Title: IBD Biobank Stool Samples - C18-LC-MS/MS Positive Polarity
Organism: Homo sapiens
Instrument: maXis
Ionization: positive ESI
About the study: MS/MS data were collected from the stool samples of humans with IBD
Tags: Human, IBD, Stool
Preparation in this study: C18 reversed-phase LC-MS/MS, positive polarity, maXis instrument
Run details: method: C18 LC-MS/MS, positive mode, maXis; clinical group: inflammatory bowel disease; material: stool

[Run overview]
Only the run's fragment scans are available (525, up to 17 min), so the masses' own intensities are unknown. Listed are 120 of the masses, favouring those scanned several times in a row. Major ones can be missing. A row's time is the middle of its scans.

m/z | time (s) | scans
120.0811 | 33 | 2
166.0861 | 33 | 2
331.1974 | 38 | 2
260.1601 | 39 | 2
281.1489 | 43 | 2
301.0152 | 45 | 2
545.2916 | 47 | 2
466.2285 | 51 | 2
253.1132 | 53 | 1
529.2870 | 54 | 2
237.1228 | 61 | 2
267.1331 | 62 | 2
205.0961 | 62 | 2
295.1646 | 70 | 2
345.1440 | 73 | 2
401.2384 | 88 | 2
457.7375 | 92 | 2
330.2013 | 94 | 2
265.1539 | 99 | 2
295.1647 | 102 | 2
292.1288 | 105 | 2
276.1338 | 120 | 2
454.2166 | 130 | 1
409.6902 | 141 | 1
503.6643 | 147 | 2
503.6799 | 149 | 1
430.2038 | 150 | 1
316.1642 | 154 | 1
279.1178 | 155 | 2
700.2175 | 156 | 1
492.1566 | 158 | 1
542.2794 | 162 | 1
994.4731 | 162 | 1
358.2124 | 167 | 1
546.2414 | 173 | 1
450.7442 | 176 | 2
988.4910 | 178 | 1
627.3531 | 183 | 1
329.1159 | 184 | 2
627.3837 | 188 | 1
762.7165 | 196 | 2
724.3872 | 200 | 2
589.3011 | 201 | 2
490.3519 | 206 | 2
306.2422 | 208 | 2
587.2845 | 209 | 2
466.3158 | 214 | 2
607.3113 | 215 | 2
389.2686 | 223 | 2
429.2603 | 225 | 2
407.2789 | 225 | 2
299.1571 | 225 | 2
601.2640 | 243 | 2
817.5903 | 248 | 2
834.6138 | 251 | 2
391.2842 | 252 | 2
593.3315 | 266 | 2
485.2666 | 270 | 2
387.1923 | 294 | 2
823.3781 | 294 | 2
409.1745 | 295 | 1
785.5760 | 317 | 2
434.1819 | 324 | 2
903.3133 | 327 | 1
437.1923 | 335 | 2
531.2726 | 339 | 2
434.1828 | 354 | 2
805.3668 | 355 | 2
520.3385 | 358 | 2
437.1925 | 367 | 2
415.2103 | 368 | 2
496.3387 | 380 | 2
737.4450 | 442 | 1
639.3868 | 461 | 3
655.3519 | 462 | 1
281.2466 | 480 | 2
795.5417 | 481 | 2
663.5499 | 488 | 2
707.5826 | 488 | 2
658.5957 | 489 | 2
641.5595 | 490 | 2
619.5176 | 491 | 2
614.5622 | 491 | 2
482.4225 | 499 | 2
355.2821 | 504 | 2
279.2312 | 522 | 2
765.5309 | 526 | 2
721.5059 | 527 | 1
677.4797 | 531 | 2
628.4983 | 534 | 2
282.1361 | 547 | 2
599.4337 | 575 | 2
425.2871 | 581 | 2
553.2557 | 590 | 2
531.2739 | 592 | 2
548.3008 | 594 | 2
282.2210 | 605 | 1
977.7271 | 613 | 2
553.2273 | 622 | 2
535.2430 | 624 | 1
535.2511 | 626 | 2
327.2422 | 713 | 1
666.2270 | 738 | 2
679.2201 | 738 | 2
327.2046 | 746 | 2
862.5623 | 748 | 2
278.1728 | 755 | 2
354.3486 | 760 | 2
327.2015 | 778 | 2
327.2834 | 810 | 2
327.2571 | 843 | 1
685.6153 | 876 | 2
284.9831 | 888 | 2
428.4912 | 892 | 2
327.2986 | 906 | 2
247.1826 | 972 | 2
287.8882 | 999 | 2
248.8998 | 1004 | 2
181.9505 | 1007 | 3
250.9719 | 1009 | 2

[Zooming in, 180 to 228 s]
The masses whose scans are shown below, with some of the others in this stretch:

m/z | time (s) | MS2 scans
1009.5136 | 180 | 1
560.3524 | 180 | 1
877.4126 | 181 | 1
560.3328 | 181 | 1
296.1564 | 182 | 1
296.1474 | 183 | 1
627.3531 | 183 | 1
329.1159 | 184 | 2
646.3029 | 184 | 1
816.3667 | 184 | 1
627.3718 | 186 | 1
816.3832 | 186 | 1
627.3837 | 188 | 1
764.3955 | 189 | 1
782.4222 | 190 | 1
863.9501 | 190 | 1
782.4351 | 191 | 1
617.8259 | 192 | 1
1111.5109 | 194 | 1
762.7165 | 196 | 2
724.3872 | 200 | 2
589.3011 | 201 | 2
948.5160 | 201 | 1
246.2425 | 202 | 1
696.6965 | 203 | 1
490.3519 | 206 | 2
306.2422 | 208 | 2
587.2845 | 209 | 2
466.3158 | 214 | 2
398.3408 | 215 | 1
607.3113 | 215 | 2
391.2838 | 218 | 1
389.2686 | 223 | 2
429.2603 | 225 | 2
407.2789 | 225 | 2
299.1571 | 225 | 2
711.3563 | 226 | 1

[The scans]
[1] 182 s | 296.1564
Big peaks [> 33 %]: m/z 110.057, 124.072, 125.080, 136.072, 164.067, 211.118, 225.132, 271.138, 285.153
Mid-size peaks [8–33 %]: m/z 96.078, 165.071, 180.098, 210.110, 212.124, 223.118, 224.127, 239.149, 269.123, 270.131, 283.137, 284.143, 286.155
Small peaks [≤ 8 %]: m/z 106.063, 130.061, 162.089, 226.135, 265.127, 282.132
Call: Unknown.

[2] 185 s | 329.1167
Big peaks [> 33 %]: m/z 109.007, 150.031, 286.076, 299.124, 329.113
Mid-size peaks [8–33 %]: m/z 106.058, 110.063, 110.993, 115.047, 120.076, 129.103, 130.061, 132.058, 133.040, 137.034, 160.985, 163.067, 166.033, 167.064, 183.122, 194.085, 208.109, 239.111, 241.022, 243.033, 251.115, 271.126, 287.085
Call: Mass differences fit C6H10O5 to 167.064. Fragments with one fitting formula: 129.103 C6H13N2O+.

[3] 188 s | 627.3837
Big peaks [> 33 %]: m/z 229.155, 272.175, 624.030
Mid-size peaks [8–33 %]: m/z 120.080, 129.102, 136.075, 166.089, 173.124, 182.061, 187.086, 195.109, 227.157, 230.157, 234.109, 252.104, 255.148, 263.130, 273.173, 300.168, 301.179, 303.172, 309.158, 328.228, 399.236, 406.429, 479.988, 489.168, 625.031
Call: Likely formula C33H50N6O6 ([M+H]+, ion C33H51N6O6+). Likely class: Polypeptides. A better scan would help confirm this.

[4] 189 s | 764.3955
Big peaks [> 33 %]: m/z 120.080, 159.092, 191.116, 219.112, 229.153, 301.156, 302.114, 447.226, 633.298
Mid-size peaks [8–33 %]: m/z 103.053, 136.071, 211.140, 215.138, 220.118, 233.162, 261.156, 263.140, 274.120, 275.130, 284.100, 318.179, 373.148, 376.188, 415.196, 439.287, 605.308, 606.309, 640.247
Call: Likely formula C39H53N7O9 ([M+H]+, ion C39H54N7O9+). A better scan would help confirm this.

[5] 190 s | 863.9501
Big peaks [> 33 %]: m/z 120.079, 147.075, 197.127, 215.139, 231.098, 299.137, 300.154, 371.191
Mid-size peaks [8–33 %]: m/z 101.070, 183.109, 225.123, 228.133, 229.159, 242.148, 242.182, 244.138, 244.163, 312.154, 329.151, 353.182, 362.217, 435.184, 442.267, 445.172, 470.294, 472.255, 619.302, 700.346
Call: Fragments with one fitting formula: 147.075 C5H11N2O3+, 101.070 C4H9N2O+.

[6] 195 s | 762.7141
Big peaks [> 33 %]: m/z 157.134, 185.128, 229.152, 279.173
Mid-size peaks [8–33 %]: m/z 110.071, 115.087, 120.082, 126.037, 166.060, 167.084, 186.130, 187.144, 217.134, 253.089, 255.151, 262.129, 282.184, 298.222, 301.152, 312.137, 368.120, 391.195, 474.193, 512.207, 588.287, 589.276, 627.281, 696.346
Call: Fragments with one fitting formula: 157.134 C8H17N2O+, 115.087 C5H11N2O+.

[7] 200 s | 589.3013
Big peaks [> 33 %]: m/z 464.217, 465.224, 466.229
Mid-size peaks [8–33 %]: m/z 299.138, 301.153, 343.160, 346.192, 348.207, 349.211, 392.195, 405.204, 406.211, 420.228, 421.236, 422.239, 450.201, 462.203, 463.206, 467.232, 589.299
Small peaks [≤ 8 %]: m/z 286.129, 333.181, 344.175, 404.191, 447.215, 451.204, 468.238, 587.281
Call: Likely formula C33H40N4O6 ([M+H]+, ion C33H41N4O6+). Likely class: Tetrapyrroles and derivatives.
Candidates for C33H40N4O6 [M+H]+, with the chance of each: CC=C1C(=CC2=NC(=Cc3[nH]c(CC4NC(=O)C(CC)=C4C)c(C)c3CCC(=O)O)C(CCC(=O)O)=C2C)NC(=O)C1C (in silico), p=13%; not listed, p=87%

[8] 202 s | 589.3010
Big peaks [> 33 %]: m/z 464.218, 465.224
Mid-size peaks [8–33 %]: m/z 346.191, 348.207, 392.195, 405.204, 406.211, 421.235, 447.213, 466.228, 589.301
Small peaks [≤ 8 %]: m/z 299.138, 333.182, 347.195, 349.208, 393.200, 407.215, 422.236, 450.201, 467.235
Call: Likely formula C33H40N4O6 ([M+H]+, ion C33H41N4O6+). Likely class: Tetrapyrroles and derivatives.
Candidates for C33H40N4O6 [M+H]+, with the chance of each: CC=C1C(=CC2=NC(=Cc3[nH]c(CC4NC(=O)C(CC)=C4C)c(C)c3CCC(=O)O)C(CCC(=O)O)=C2C)NC(=O)C1C (in silico), p=13%; not listed, p=87%

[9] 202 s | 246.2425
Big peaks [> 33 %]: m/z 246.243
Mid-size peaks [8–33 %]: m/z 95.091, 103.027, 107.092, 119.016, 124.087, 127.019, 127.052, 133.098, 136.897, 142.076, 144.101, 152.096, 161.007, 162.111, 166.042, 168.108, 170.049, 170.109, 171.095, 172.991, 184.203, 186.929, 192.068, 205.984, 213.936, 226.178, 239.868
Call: Ion formula probably C14H32NO2+. Much of the strong signal is not assigned to this ion.

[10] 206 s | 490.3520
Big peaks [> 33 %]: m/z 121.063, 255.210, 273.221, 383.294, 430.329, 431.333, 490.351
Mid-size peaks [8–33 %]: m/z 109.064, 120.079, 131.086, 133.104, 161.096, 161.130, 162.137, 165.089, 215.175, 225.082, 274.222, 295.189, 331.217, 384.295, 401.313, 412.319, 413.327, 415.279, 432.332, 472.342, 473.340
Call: Likely formula C29H47NO5 ([M+H]+, ion C29H48NO5+). Likely class: Steroids and steroid derivatives.
Candidates for C29H47NO5 [M+H]+, with the chance of each: CC(=O)OC1CC(CO)CNC12OC1CC3C4CCC5CC(O)CCC5(C)C4CCC3(C)C1C2C (in silico), p=15%; CC(=O)OC1CCC2(C)C(CCC3C2CCC2(C)C3CC3OC4(NCC(CO)CC4O)C(C)C32)C1 (in silico), p=3%; not listed, p=82%

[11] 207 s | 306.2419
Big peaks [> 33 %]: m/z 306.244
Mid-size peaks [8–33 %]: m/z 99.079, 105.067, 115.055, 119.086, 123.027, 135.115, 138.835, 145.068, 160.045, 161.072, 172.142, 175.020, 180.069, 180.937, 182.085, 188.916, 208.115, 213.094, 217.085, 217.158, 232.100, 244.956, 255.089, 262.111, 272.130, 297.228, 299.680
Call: Ion formula probably C19H32NO2+.

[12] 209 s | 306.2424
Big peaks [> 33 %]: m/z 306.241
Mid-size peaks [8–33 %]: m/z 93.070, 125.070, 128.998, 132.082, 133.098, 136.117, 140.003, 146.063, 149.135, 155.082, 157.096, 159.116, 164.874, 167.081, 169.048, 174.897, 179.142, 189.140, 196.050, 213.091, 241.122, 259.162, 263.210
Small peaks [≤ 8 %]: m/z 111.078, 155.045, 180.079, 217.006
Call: Ion formula probably C19H32NO2+.

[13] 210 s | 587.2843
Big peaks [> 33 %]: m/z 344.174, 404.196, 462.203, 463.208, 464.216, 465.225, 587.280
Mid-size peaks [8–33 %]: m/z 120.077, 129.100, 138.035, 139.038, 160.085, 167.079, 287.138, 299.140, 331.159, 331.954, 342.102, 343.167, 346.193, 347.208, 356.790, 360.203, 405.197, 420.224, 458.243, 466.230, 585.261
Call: Ion formula probably C33H39N4O6+. Likely class: Tetrapyrroles and derivatives.

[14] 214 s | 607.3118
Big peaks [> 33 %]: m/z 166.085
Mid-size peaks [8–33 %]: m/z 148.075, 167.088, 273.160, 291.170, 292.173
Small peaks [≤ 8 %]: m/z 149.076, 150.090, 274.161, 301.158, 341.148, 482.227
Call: Ion formula probably C33H43N4O7+. Likely class: Tetrapyrroles and derivatives.

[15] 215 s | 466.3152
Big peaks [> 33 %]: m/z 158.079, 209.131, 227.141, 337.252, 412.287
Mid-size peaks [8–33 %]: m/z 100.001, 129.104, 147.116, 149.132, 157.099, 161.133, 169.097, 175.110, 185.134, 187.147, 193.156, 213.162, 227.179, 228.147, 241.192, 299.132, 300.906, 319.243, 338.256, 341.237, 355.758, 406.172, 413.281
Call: [M+H]+ of C26H43NO6, probably glycocholic acid, CC(CCC(=O)NCC(=O)O)C1CCC2C3C(O)CC4CC(O)CCC4(C)C3CC(O)C12C.

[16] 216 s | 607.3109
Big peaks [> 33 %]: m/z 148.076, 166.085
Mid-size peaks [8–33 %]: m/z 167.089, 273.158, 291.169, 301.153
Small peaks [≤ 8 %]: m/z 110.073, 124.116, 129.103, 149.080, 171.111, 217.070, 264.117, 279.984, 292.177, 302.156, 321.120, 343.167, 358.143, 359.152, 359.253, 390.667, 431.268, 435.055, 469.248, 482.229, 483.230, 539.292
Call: Ion formula probably C33H43N4O7+. Likely class: Tetrapyrroles and derivatives. A better scan would help confirm this.

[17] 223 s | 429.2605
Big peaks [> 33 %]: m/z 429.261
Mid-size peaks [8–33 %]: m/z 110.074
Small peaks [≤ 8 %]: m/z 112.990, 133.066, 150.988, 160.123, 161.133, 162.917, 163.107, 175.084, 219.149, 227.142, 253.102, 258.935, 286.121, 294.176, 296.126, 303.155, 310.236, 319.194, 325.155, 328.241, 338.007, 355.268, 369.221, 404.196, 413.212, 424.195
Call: Ion formula probably C24H38NaO5+. A better scan would help confirm this.

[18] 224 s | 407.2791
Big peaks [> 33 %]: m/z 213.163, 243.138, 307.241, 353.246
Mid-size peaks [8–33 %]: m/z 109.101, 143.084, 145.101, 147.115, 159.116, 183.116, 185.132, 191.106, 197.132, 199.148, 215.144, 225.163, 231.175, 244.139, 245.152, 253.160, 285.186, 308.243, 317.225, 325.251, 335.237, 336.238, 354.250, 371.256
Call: C24H38O5, seen as [M+H]+. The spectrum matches 3-alpha-7-beta-12-keto, CC(CCC(=O)O)C1CCC2C3C(O)CC4CC(O)CCC4(C)C3CC(=O)C12C (MSI level 2). Class: Steroids and steroid derivatives.

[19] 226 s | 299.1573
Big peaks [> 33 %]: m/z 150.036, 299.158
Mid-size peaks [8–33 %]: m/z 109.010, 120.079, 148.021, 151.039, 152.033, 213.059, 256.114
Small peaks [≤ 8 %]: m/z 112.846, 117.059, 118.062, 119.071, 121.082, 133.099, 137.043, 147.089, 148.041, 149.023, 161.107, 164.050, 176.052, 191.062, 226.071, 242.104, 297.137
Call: Ranked ion formulas (unconfirmed): C18H23N2S+ 0.33. Fragments with one fitting formula: 119.071 C5H11O3+.

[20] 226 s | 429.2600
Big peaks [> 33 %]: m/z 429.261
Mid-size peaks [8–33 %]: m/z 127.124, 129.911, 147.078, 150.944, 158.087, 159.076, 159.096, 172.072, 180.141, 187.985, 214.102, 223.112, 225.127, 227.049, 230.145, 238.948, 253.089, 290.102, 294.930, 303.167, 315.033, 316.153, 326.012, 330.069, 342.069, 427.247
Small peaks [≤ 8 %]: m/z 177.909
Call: Comes out with scan 18, and the two masses fit one molecule, C24H38O5, as [M+H]+ there and [M+Na]+ here. So this ion is probably C24H38NaO5+.

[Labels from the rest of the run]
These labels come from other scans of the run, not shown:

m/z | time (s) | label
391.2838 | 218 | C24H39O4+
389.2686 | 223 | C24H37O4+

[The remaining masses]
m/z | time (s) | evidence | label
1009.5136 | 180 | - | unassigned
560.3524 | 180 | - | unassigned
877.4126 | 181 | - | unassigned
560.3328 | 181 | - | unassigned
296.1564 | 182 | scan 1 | unassigned
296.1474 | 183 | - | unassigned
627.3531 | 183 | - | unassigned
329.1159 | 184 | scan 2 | unassigned
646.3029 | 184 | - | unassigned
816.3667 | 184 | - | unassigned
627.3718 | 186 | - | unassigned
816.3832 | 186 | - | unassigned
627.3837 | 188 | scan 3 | probably C33H50N6O6 [M+H]+
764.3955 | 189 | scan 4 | probably C39H53N7O9 [M+H]+
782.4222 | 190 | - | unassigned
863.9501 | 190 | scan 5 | unassigned
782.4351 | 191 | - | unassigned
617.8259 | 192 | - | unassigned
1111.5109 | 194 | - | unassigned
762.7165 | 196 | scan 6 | unassigned
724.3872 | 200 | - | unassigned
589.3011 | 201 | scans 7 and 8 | probably C33H40N4O6 [M+H]+
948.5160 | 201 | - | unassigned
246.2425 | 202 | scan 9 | tentatively C14H32NO2+ (the spectrum may be mixed)
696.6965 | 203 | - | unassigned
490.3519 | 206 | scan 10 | probably C29H47NO5 [M+H]+
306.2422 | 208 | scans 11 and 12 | tentatively C19H32NO2+
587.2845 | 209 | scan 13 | tentatively C33H39N4O6+
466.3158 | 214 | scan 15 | likely glycocholic acid, C26H43NO6 [M+H]+
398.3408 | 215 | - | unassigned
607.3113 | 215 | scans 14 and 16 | tentatively C33H43N4O7+
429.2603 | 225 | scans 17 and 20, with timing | probably [M+Na]+ of the molecule that gives 407.2789 (putatively 3-alpha-7-beta-12-keto)
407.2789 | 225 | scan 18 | putatively 3-alpha-7-beta-12-keto, C24H38O5 [M+H]+
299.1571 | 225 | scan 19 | unassigned
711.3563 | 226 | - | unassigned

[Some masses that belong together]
- At 225 s, 2 masses probably come from one molecule, putatively 3-alpha-7-beta-12-keto (C24H38O5): 407.2789 [M+H]+ and 429.2603 [M+Na]+.